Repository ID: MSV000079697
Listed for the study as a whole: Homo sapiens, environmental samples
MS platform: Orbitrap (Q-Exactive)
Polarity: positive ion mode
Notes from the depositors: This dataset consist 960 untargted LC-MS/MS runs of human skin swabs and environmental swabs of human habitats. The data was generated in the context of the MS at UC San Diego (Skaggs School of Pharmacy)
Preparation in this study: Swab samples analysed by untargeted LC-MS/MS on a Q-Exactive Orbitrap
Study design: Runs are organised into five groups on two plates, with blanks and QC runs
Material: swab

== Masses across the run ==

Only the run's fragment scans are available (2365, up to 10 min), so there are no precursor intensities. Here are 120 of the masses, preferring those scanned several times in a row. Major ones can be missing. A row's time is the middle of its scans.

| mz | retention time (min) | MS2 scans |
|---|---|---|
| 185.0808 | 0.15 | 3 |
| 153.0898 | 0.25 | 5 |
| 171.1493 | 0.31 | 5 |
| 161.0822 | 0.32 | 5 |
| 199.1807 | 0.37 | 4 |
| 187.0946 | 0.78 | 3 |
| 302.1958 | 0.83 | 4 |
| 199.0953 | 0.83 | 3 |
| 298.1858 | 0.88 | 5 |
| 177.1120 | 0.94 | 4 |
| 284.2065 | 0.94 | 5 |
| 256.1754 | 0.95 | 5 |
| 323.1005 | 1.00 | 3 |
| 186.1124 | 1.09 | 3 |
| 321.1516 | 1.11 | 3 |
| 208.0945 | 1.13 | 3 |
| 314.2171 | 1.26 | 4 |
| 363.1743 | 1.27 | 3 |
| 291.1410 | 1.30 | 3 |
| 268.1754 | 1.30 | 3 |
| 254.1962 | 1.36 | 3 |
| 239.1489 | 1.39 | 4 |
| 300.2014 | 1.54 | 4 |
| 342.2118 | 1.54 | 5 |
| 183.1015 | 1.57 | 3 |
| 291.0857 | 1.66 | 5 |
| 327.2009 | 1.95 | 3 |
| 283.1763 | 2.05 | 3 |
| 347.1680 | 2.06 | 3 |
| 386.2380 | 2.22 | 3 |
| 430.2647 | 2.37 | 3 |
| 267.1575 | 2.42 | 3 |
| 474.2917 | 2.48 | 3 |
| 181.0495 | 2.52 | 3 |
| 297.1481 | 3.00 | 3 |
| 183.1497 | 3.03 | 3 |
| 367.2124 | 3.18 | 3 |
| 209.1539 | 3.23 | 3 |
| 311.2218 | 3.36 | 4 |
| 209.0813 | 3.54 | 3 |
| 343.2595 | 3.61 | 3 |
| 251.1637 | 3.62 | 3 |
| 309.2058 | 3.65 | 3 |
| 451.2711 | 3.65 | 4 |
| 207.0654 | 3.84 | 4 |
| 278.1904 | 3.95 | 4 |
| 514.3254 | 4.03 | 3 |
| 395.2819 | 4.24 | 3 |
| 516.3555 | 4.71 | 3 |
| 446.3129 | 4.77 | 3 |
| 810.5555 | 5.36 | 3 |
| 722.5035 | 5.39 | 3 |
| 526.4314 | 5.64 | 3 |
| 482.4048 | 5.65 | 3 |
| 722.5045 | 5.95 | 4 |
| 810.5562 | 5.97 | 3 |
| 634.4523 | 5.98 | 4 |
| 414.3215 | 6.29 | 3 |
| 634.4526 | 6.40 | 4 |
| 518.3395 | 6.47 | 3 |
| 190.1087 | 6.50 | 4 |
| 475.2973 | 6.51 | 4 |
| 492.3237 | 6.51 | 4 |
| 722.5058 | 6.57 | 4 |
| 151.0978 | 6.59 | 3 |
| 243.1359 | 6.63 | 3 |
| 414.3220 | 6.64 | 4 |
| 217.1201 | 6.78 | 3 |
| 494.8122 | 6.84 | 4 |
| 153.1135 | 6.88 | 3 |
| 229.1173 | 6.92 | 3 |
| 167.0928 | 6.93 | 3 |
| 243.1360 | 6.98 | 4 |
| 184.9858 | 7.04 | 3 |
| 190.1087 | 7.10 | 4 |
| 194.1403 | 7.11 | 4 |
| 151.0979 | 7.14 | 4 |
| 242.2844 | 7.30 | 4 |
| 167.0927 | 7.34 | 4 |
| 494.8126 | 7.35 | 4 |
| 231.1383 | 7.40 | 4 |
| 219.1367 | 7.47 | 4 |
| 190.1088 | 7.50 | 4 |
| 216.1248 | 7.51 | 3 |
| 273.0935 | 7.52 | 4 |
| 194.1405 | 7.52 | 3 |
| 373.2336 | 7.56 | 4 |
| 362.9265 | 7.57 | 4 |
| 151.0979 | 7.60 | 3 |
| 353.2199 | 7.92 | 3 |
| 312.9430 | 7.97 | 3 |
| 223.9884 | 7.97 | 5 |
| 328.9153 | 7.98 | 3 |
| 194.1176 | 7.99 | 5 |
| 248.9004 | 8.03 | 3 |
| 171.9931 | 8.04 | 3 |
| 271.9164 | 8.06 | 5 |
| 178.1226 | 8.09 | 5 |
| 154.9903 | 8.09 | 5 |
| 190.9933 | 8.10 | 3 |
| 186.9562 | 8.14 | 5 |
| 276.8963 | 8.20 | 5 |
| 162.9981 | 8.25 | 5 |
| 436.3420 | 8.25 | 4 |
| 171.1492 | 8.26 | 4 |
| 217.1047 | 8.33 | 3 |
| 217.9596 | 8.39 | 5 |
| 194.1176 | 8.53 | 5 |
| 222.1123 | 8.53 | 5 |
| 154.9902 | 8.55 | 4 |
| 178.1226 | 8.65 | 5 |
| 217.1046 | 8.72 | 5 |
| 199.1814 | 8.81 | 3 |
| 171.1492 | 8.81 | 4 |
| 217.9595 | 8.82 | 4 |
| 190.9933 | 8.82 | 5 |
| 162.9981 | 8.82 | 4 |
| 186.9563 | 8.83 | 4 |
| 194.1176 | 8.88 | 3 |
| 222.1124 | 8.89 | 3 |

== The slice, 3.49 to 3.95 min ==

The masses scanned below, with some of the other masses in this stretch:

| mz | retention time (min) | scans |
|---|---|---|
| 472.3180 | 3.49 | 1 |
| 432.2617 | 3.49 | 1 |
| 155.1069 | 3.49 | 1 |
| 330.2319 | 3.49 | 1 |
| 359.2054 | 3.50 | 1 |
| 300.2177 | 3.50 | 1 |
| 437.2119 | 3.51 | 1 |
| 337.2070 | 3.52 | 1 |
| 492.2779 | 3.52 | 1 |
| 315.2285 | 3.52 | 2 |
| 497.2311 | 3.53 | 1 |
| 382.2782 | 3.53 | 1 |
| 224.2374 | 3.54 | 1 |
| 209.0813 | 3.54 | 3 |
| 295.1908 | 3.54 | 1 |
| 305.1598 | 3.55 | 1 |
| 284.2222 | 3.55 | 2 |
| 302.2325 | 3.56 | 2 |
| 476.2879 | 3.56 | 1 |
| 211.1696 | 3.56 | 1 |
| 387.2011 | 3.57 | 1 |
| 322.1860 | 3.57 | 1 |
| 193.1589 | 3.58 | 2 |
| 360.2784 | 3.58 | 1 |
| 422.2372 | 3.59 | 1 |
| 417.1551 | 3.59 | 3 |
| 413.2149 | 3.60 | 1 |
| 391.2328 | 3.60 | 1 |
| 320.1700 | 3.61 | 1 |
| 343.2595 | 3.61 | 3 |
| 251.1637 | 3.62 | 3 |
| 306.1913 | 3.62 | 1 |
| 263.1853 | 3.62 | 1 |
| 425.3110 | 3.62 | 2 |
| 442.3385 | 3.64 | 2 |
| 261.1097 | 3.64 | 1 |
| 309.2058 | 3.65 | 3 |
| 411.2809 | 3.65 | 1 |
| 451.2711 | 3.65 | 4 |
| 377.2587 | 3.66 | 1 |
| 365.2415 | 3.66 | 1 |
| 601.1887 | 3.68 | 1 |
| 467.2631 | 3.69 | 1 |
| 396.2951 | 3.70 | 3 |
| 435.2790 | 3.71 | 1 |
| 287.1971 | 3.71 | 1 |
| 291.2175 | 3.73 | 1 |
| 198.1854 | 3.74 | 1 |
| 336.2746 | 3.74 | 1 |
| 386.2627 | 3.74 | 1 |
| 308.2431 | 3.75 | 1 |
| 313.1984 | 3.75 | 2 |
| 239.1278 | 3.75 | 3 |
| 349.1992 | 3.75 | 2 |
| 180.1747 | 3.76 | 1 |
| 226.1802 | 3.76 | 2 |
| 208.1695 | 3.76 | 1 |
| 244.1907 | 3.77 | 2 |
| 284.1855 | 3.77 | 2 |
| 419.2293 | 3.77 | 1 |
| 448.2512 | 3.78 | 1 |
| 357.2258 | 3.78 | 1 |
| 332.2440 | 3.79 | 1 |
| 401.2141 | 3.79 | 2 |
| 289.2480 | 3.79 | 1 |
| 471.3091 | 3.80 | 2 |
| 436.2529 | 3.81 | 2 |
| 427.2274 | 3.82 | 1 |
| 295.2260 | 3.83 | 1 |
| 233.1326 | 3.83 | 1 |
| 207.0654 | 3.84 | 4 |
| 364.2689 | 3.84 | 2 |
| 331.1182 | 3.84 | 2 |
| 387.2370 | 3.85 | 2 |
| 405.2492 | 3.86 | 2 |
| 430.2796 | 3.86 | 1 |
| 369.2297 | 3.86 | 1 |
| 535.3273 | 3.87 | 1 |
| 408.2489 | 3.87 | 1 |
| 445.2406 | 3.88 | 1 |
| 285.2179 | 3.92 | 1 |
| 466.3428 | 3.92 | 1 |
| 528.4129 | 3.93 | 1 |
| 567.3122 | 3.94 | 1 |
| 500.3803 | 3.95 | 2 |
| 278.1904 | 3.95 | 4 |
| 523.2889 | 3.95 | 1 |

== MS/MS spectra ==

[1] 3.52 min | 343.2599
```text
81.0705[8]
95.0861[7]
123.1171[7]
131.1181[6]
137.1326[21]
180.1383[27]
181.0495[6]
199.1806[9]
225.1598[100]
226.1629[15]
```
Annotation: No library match. Ranked ion formulas (unconfirmed): C18H35N2O4+, score 0.31. Small ions: 137.1326 C10H17+, 131.1181 C6H15N2O+, 123.1171 C9H15+, 95.0861 C7H11+, 81.0705 C6H9+.

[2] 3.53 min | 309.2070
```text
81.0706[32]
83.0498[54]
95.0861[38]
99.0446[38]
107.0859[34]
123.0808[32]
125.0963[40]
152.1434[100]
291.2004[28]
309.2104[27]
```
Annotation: The ion is C18H29O4+. A better scan would help confirm this.
Fragment ions: 81.0706 C6H9+; 83.0498 C5H7O+; 95.0861 C7H11+; 99.0446 C5H7O2+; 107.0859 C8H11+; 123.0808 C8H11O+; 125.0963 C8H13O+

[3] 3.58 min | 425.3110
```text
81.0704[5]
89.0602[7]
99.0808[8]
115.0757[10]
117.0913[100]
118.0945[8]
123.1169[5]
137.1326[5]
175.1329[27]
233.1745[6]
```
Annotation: Likely PPG (7), CC(O)COC(C)COC(C)COC(C)COC(C)COC(C)COC(C)CO or a close isomer (C21H44O8, [M+H]+). Class: Organooxygen compounds.
Candidates for C21H44O8 [M+H]+, with the chance of each: PPG (7), CC(O)COC(C)COC(C)COC(C)COC(C)COC(C)COC(C)CO: 34%; OCCCOCCCOCCCOCCCOCCCOCCCOCCCO: 5%; CC(O)COCC(C)OCC(C)OCC(C)OCC(C)OCC(C)OCC(C)O: 4%; something else: 57%
Fragment ions: 81.0704 C6H9+; 89.0602 C4H9O2+; 99.0808 C6H11O+; 115.0757 C6H11O2+; 117.0913 C6H13O2+; 123.1169 C9H15+; 137.1326 C10H17+; 175.1329 C9H19O3+; 233.1745 C12H25O4+

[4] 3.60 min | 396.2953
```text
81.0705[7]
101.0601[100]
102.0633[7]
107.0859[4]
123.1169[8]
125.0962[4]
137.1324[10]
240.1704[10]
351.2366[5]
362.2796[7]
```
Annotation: Ion C19H42NO7+, likely [M+NH4]+ of C19H38O7; structure open.
Fragment ions: 81.0705 C6H9+; 101.0601 C5H9O2+; 107.0859 C8H11+; 123.1169 C9H15+; 125.0962 C8H13O+; 137.1324 C10H17+

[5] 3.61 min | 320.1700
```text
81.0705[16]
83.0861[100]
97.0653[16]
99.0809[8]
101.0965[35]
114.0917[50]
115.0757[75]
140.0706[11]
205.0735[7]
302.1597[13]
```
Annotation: Ion C14H26NO7+, likely [M+H]+ of C14H25NO7; structure open.
Fragment ions: 81.0705 C6H9+; 83.0861 C6H11+; 97.0653 C6H9O+; 99.0809 C6H11O+; 101.0965 C6H13O+; 114.0917 C6H12NO+; 115.0757 C6H11O2+; 140.0706 C7H10NO2+; 302.1597 C14H24NO6+ (H2O lost)

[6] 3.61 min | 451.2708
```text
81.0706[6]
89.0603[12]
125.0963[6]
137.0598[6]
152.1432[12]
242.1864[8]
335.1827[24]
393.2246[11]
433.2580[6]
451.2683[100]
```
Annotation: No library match. No formula scored well. Small ions: 152.1432 C10H18N+, 125.0963 C8H13O+, 89.0603 C4H9O2+, 81.0706 C6H9+. Possible markers: 89.0603 (polyethylene glycol unit).

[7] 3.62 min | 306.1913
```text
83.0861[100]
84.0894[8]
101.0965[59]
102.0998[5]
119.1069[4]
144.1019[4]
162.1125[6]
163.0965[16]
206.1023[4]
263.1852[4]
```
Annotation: The ion is C14H28NO6+.
Fragment ions: 83.0861 C6H11+; 101.0965 C6H13O+; 119.1069 C6H15O2+; 162.1125 C7H16NO3+; 163.0965 C7H15O4+

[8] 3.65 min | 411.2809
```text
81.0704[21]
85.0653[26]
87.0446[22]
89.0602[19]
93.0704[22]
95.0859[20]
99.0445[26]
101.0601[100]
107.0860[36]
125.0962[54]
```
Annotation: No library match. No formula scored well. Small ions: 125.0962 C8H13O+, 107.0860 C8H11+, 101.0601 C5H9O2+, 99.0445 C5H7O2+, 95.0859 C7H11+, 93.0704 C7H9+, 89.0602 C4H9O2+, 87.0446 C4H7O2+, 85.0653 C5H9O+, 81.0704 C6H9+. Possible markers: 89.0602 (polyethylene glycol unit).

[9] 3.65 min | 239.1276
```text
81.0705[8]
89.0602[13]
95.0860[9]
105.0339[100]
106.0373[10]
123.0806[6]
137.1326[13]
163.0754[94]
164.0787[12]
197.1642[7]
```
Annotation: Ion C13H19O4+, likely [M+H]+ of C13H18O4; structure open. Class: Benzene and substituted derivatives. A better scan would help confirm this.
Fragment ions: 81.0705 C6H9+; 89.0602 C4H9O2+; 95.0860 C7H11+; 105.0339 C7H5O+; 123.0806 C8H11O+; 137.1326 C10H17+; 163.0754 C10H11O2+ (C3H8O2 lost)

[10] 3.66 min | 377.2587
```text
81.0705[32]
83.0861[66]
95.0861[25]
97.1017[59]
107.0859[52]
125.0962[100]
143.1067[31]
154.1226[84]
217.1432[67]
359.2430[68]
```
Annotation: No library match. No formula scored well. Small ions: 143.1067 C8H15O2+, 125.0962 C8H13O+, 107.0859 C8H11+, 97.1017 C7H13+, 95.0861 C7H11+, 83.0861 C6H11+, 81.0705 C6H9+.

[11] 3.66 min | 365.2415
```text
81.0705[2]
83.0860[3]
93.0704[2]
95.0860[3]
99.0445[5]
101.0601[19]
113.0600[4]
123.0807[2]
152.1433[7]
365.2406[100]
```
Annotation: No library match. No formula scored well. Small ions: 152.1433 C10H18N+, 123.0807 C8H11O+, 113.0600 C6H9O2+, 101.0601 C5H9O2+, 99.0445 C5H7O2+, 95.0860 C7H11+, 93.0704 C7H9+, 83.0860 C6H11+, 81.0705 C6H9+.

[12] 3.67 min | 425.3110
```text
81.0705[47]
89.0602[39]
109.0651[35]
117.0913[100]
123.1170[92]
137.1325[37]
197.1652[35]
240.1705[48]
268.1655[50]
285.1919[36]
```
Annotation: Ion C21H45O8+, likely [M+H]+ of C21H44O8; structure open. A better scan would help confirm this.
Fragment ions: 81.0705 C6H9+; 89.0602 C4H9O2+; 109.0651 C7H9O+; 117.0913 C6H13O2+; 123.1170 C9H15+; 137.1325 C10H17+

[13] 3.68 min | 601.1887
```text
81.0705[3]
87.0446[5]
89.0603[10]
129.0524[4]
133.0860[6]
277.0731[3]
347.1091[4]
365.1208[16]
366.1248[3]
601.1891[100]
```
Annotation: Tentatively O=C(OCCOCCO)c1ccccc1C(=O)OCCOCCOC(=O)c1ccccc1C(=O)OCCOCCO (C28H34O13, [M+Na]+).

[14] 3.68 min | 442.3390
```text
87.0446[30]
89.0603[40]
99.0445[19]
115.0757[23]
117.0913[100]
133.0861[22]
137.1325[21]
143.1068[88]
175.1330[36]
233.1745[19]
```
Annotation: Appears at about the same time as scan 3, and together they fit one molecule, C21H44O8, as [M+H]+ there and [M+NH4]+ here. Likely PPG (7), CC(O)COC(C)COC(C)COC(C)COC(C)COC(C)COC(C)CO or a close isomer (C21H44O8, [M+NH4]+). Class: Organooxygen compounds.
Candidates for C21H44O8 [M+NH4]+, with the chance of each: PPG (7), CC(O)COC(C)COC(C)COC(C)COC(C)COC(C)COC(C)CO: 42%; OCCCOCCCOCCCOCCCOCCCOCCCOCCCO: 10%; CC(O)COCC(C)OCC(C)OCC(C)OCC(C)OCC(C)OCC(C)O: 7%; something else: 41%
Fragment ions: 87.0446 C4H7O2+; 89.0603 C4H9O2+; 99.0445 C5H7O2+; 115.0757 C6H11O2+; 117.0913 C6H13O2+; 137.1325 C10H17+; 143.1068 C8H15O2+; 175.1330 C9H19O3+; 233.1745 C12H25O4+

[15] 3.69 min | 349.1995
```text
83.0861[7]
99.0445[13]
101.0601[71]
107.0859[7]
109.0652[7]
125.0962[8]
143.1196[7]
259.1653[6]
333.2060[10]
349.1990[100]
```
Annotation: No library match. Ranked ion formulas (unconfirmed): C20H29O5+, score 0.18. Small ions: 125.0962 C8H13O+, 109.0652 C7H9O+, 107.0859 C8H11+, 101.0601 C5H9O2+, 99.0445 C5H7O2+, 83.0861 C6H11+.

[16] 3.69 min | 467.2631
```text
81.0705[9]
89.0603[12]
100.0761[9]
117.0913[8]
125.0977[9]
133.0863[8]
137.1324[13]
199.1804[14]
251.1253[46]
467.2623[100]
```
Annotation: Tentative composition C25H39O8+. A better scan would help confirm this.
Fragment ions: 81.0705 C6H9+; 89.0603 C4H9O2+; 117.0913 C6H13O2+; 137.1324 C10H17+; 467.2623 C25H39O8+ (precursor)

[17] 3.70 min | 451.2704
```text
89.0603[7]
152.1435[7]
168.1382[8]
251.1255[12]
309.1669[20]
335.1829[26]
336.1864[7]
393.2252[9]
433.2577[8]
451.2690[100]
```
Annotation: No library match. No formula scored well. Small ions: 152.1435 C10H18N+, 89.0603 C4H9O2+. Possible markers: 89.0603 (polyethylene glycol unit).

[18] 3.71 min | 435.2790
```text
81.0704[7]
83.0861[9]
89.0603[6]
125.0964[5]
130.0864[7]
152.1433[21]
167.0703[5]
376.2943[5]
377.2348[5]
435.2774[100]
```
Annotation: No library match. No formula scored well. Small ions: 152.1433 C10H18N+, 130.0864 C6H12NO2+, 125.0964 C8H13O+, 89.0603 C4H9O2+, 83.0861 C6H11+, 81.0704 C6H9+. Possible markers: 89.0603 (polyethylene glycol unit).

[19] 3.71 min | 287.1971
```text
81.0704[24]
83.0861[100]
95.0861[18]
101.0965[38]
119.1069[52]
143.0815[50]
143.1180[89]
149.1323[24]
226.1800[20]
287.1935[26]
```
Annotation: Tentative composition C14H27N2O4+.
Fragment ions: 81.0704 C6H9+; 83.0861 C6H11+; 95.0861 C7H11+; 101.0965 C6H13O+; 119.1069 C6H15O2+; 143.0815 C6H11N2O2+; 143.1180 C7H15N2O+; 149.1323 C11H17+; 226.1800 C13H24NO2+ (CH3NO2 lost)

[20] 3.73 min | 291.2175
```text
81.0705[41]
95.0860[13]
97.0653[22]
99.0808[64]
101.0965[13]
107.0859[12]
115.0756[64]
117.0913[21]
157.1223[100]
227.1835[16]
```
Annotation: Ion C15H31O5+, likely [M+H]+ of C15H30O5; structure open. A better scan would help confirm this.
Fragment ions: 81.0705 C6H9+; 95.0860 C7H11+; 97.0653 C6H9O+; 99.0808 C6H11O+; 101.0965 C6H13O+; 107.0859 C8H11+; 115.0756 C6H11O2+; 117.0913 C6H13O2+; 157.1223 C9H17O2+

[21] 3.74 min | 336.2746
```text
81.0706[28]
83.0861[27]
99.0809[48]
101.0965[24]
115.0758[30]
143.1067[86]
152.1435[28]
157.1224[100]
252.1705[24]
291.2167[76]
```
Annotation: Tentative composition C17H38NO5+. This spectrum alone may not be enough to confirm it.
Fragment ions: 81.0706 C6H9+; 83.0861 C6H11+; 99.0809 C6H11O+; 101.0965 C6H13O+; 115.0758 C6H11O2+; 143.1067 C8H15O2+; 152.1435 C10H18N+; 157.1224 C9H17O2+; 291.2167 C15H31O5+ (C2H7N lost)

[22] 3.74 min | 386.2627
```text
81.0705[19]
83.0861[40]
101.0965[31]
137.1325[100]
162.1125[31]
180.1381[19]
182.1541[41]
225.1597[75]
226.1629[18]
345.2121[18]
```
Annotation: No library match. No formula scored well. Small ions: 162.1125 C7H16NO3+, 137.1325 C10H17+, 101.0965 C6H13O+, 83.0861 C6H11+, 81.0705 C6H9+.

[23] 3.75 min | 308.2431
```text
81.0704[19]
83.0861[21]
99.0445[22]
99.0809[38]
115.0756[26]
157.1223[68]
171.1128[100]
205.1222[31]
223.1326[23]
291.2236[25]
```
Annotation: Comes out with scan 20, and together they fit one molecule, C15H30O5, as [M+H]+ there and [M+NH4]+ here. That would make the ion C15H34NO5+.
Fragment ions: 81.0704 C6H9+; 83.0861 C6H11+; 99.0445 C5H7O2+; 99.0809 C6H11O+; 115.0756 C6H11O2+; 157.1223 C9H17O2+

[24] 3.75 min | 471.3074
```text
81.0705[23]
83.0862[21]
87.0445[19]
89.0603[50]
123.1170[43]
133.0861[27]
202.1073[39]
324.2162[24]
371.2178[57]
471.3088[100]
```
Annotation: Tentative composition C24H43N2O7+. A better scan would help confirm this.
Fragment ions: 81.0705 C6H9+; 83.0862 C6H11+; 87.0445 C4H7O2+; 123.1170 C9H15+; 202.1073 C9H16NO4+; 324.2162 C18H30NO4+; 371.2178 C18H31N2O6+; 471.3088 C24H43N2O7+ (precursor)

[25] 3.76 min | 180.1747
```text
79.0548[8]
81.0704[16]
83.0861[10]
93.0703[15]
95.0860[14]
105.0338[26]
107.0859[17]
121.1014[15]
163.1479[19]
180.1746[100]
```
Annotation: The ion is C12H22N+. Possibly formed in the source.
Fragment ions: 79.0548 C6H7+; 81.0704 C6H9+ (C6H13N lost); 83.0861 C6H11+ (C6H11N lost); 93.0703 C7H9+ (C5H13N lost); 95.0860 C7H11+ (C5H11N lost); 107.0859 C8H11+ (C4H11N lost); 121.1014 C9H13+ (C3H9N lost); 163.1479 C12H19+ (NH3 lost); 180.1746 C12H22N+ (precursor)

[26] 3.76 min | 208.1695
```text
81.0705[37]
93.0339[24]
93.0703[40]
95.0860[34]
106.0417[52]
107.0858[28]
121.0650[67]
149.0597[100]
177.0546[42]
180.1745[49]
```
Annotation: Tentative composition C13H22NO+.
Fragment ions: 81.0705 C6H9+; 93.0339 C6H5O+; 93.0703 C7H9+; 95.0860 C7H11+; 106.0417 C7H6O+•; 107.0858 C8H11+; 121.0650 C8H9O+ (C5H13N lost); 180.1745 C12H22N+ (CO lost)

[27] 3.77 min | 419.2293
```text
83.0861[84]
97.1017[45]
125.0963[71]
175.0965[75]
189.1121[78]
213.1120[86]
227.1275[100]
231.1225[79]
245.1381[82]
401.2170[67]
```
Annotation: Tentative composition C20H35O9+.
Fragment ions: 83.0861 C6H11+; 97.1017 C7H13+; 125.0963 C8H13O+; 175.0965 C8H15O4+; 189.1121 C9H17O4+; 213.1120 C11H17O4+; 227.1275 C12H19O4+; 231.1225 C11H19O5+; 245.1381 C12H21O5+; 401.2170 C20H33O8+ (H2O lost)

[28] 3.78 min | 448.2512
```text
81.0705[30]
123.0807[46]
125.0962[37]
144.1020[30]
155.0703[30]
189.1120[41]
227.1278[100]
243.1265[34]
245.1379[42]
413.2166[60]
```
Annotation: The ion is C21H38NO9+.
Fragment ions: 81.0705 C6H9+; 123.0807 C8H11O+; 125.0962 C8H13O+; 155.0703 C8H11O3+; 189.1120 C9H17O4+; 227.1278 C12H19O4+; 243.1265 C15H17NO2+•; 245.1379 C12H21O5+; 413.2166 C21H33O8+ (H2O + NH3 lost)

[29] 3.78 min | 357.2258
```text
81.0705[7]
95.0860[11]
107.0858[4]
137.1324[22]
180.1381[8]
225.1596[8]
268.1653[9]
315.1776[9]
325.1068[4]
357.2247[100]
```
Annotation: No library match. No formula scored well. Small ions: 137.1324 C10H17+, 107.0858 C8H11+, 95.0860 C7H11+, 81.0705 C6H9+.

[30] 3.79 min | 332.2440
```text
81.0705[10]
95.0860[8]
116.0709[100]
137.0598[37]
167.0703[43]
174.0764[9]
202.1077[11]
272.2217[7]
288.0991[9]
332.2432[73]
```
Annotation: Tentative composition C17H34NO5+. This spectrum alone may not be enough to confirm it.
Fragment ions: 81.0705 C6H9+; 95.0860 C7H11+; 137.0598 C8H9O2+; 167.0703 C9H11O3+; 174.0764 C7H12NO4+; 202.1077 C9H16NO4+; 272.2217 C15H30NO3+ (C2H4O2 lost); 332.2432 C17H34NO5+ (precursor)

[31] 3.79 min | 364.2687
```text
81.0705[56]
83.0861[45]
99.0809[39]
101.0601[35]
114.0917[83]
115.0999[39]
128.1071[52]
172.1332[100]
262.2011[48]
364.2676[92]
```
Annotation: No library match. Ranked ion formulas (unconfirmed): C18H38NO6+, score 0.79. Under C18H38NO6+: fragments: 262.2011 C13H28NO4+, 172.1332 C9H18NO2+, 101.0601 C5H9O2+, 99.0809 C6H11O+, 83.0861 C6H11+, 81.0705 C6H9+.

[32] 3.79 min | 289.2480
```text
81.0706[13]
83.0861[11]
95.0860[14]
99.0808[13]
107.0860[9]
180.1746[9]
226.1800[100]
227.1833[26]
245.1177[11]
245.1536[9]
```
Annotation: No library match. Ranked ion formulas (unconfirmed): C15H33N2O3+, score 0.23. Small ions: 99.0808 C6H11O+, 83.0861 C6H11+, 81.0706 C6H9+.

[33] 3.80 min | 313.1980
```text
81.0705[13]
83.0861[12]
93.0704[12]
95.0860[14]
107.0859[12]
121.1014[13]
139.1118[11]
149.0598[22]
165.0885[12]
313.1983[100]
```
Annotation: Comes out with scan 20, and the two masses fit one molecule, C15H30O5, as [M+H]+ there and [M+Na]+ here. Going by this scan only: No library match. No formula scored well. Small ions: 121.1014 C9H13+, 107.0859 C8H11+, 95.0860 C7H11+, 93.0704 C7H9+, 83.0861 C6H11+, 81.0705 C6H9+.

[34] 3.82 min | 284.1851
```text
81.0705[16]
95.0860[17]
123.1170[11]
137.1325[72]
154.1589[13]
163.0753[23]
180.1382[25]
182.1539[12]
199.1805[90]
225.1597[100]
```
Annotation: Tentative composition C15H26NO4+. A better scan would help confirm this. Some main peaks are unassigned, so the spectrum may be mixed.

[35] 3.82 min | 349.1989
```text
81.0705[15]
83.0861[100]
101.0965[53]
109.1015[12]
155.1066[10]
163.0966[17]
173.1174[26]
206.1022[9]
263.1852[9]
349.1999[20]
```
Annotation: Tentative composition C18H30NaO5+. This ion alone may not settle the call.
Fragment ions: 81.0705 C6H9+; 83.0861 C6H11+; 101.0965 C6H13O+; 109.1015 C8H13+; 155.1066 C9H15O2+; 163.0966 C7H15O4+; 173.1174 C9H17O3+; 263.1852 C13H27O5+ (C5H3Na lost); 349.1999 C18H30NaO5+ (precursor)

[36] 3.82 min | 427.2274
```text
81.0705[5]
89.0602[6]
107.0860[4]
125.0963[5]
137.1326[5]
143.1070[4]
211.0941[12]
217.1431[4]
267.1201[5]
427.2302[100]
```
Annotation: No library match. No formula scored well. Small ions: 143.1070 C8H15O2+, 137.1326 C10H17+, 125.0963 C8H13O+, 107.0860 C8H11+, 89.0602 C4H9O2+, 81.0705 C6H9+. Possible markers: 89.0602 (polyethylene glycol unit).

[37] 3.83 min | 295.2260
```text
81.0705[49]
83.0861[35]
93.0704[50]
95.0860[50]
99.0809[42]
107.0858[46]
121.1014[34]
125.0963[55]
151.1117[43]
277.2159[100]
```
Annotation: Ion C18H31O3+, likely [M+H]+ of C18H30O3; structure open.
Fragment ions: 81.0705 C6H9+; 83.0861 C6H11+; 93.0704 C7H9+; 95.0860 C7H11+; 99.0809 C6H11O+; 107.0858 C8H11+; 121.1014 C9H13+; 125.0963 C8H13O+; 151.1117 C10H15O+; 277.2159 C18H29O2+ (H2O lost)

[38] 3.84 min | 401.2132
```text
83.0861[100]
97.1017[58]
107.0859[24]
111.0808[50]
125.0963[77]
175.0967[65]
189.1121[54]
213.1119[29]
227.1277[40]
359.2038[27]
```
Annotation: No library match. No formula scored well. Neutral losses: C2H2O to 359.2038. Small ions: 125.0963 C8H13O+, 111.0808 C7H11O+, 107.0859 C8H11+, 97.1017 C7H13+, 83.0861 C6H11+.

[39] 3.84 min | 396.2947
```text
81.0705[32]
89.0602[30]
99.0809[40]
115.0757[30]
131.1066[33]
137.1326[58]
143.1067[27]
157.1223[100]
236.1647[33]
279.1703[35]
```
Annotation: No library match. Ranked ion formulas (unconfirmed): C19H42NO7+, score 0.33. Small ions: 157.1223 C9H17O2+, 143.1067 C8H15O2+, 137.1326 C10H17+, 131.1066 C7H15O2+, 115.0757 C6H11O2+, 99.0809 C6H11O+, 89.0602 C4H9O2+, 81.0705 C6H9+. Possible markers: 89.0602 (polyethylene glycol unit).

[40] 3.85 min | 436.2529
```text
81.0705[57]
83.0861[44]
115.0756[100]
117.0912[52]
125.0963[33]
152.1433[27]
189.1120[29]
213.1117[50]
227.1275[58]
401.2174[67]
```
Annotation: The ion is C20H38NO9+. A better scan would help confirm this.
Fragment ions: 81.0705 C6H9+; 83.0861 C6H11+; 115.0756 C6H11O2+; 117.0912 C6H13O2+; 125.0963 C8H13O+; 152.1433 C10H18N+; 189.1120 C9H17O4+; 213.1117 C11H17O4+; 227.1275 C12H19O4+; 401.2174 C20H33O8+ (H2O + NH3 lost)

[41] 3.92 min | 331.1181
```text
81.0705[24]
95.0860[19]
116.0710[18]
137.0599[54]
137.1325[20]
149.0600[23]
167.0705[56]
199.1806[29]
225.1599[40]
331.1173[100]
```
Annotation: Tentative composition C18H19O6+. A better scan would help confirm this.

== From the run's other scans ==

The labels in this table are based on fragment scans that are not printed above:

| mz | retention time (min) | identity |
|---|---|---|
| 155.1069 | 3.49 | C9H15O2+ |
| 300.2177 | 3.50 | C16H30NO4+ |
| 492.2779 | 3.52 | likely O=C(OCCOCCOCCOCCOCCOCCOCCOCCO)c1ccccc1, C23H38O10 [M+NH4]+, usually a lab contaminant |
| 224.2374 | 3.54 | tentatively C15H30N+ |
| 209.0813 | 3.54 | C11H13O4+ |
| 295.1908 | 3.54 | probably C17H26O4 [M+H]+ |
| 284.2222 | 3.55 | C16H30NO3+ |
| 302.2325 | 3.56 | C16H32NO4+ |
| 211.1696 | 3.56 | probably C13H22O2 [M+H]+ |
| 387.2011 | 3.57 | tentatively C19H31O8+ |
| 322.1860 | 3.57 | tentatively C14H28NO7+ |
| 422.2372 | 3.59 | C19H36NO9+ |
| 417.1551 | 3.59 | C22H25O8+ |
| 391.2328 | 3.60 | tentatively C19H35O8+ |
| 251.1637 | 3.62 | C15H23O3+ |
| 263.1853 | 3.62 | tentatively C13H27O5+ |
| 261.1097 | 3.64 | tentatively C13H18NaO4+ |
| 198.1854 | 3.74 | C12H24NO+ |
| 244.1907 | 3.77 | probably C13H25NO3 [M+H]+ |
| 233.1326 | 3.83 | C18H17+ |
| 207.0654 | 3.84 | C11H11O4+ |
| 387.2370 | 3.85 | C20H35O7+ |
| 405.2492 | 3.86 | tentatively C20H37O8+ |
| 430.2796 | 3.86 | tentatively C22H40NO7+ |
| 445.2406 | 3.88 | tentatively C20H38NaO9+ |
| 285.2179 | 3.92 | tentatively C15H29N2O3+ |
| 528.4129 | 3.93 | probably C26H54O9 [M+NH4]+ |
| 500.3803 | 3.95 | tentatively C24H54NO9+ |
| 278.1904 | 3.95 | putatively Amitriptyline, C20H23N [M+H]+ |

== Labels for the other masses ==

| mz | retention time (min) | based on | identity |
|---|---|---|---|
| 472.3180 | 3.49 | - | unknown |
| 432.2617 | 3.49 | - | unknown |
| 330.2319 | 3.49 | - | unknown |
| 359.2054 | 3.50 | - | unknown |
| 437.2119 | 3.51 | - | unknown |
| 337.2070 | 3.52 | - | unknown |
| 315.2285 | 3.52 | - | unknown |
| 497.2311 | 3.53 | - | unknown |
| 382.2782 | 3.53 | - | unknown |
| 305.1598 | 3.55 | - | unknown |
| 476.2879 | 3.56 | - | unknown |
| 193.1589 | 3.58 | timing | probably [M+H-H2O]+ of the molecule that gives 211.1696 (C13H22O2) |
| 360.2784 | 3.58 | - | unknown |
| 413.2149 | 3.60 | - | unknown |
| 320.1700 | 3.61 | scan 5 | probably C14H25NO7 [M+H]+ |
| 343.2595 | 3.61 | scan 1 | unknown |
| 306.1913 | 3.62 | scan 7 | C14H28NO6+ |
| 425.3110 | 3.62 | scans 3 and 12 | likely PPG (7) or an isomer, C21H44O8 [M+H]+, usually a lab contaminant |
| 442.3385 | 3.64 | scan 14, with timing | probably [M+NH4]+ of the molecule that gives 425.3110 (likely PPG (7) or an isomer), usually a lab contaminant |
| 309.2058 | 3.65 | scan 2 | probably C18H29O4+ |
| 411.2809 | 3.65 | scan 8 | unknown |
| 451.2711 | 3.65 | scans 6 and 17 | unknown |
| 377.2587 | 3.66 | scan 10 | unknown |
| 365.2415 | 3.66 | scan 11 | unknown |
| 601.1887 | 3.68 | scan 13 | tentatively O=C(OCCOCCO)c1ccccc1C(=O)OCCOCCOC(=O)c1ccccc1C(=O)OCCOCCO, C28H34O13 [M+Na]+, usually a lab contaminant |
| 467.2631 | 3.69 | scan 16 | tentatively C25H39O8+ |
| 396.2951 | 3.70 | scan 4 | probably C19H38O7 [M+NH4]+ |
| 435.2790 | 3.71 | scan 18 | unknown |
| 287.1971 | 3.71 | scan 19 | tentatively C14H27N2O4+ |
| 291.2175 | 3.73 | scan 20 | probably C15H30O5 [M+H]+ |
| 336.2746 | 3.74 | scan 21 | tentatively C17H38NO5+ |
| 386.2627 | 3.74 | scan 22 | unknown |
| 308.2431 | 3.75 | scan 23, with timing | probably [M+NH4]+ of the molecule that gives 291.2175 (C15H30O5) |
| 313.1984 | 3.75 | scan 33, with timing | probably [M+Na]+ of the molecule that gives 291.2175 (C15H30O5) |
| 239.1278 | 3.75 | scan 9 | probably C13H18O4 [M+H]+ |
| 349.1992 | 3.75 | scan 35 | tentatively C18H30NaO5+ |
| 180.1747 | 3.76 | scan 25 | C12H22N+ |
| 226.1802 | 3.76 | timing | probably [M+H-H2O]+ of the molecule that gives 244.1907 (C13H25NO3) |
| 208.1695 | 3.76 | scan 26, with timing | probably [M+H-2H2O]+ of the molecule that gives 244.1907 (C13H25NO3) |
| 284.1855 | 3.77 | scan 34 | tentatively C15H26NO4+ (the spectrum may be mixed) |
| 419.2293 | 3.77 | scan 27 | tentatively C20H35O9+ |
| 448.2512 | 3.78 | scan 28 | C21H38NO9+ |
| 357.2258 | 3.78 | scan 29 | unknown |
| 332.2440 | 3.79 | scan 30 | tentatively C17H34NO5+ |
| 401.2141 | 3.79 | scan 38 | unknown |
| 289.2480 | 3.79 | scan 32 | unknown |
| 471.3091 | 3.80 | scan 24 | tentatively C24H43N2O7+ |
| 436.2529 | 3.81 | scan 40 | probably C20H38NO9+ |
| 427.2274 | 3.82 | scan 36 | unknown |
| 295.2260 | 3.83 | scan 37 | probably C18H30O3 [M+H]+ |
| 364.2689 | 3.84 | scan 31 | unknown |
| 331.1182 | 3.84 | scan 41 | tentatively C18H19O6+ |
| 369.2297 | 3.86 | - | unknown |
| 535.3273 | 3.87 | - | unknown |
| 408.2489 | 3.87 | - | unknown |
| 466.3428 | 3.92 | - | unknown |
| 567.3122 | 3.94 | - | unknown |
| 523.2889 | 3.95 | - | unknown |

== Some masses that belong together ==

- At 3.56 min, 2 masses probably come from one molecule, C13H22O2: 211.1696 [M+H]+ and 193.1589 [M+H-H2O]+.
- At 3.62 min, 2 masses probably come from one molecule, likely PPG (7) or an isomer (C21H44O8), usually a lab contaminant: 425.3110 [M+H]+ and 442.3385 [M+NH4]+.
- At 3.73 min, 3 masses probably come from one molecule, C15H30O5: 291.2175 [M+H]+, 313.1984 [M+Na]+ and 308.2431 [M+NH4]+.
- At 3.77 min, 3 masses probably come from one molecule, C13H25NO3: 244.1907 [M+H]+, 226.1802 [M+H-H2O]+ and 208.1695 [M+H-2H2O]+.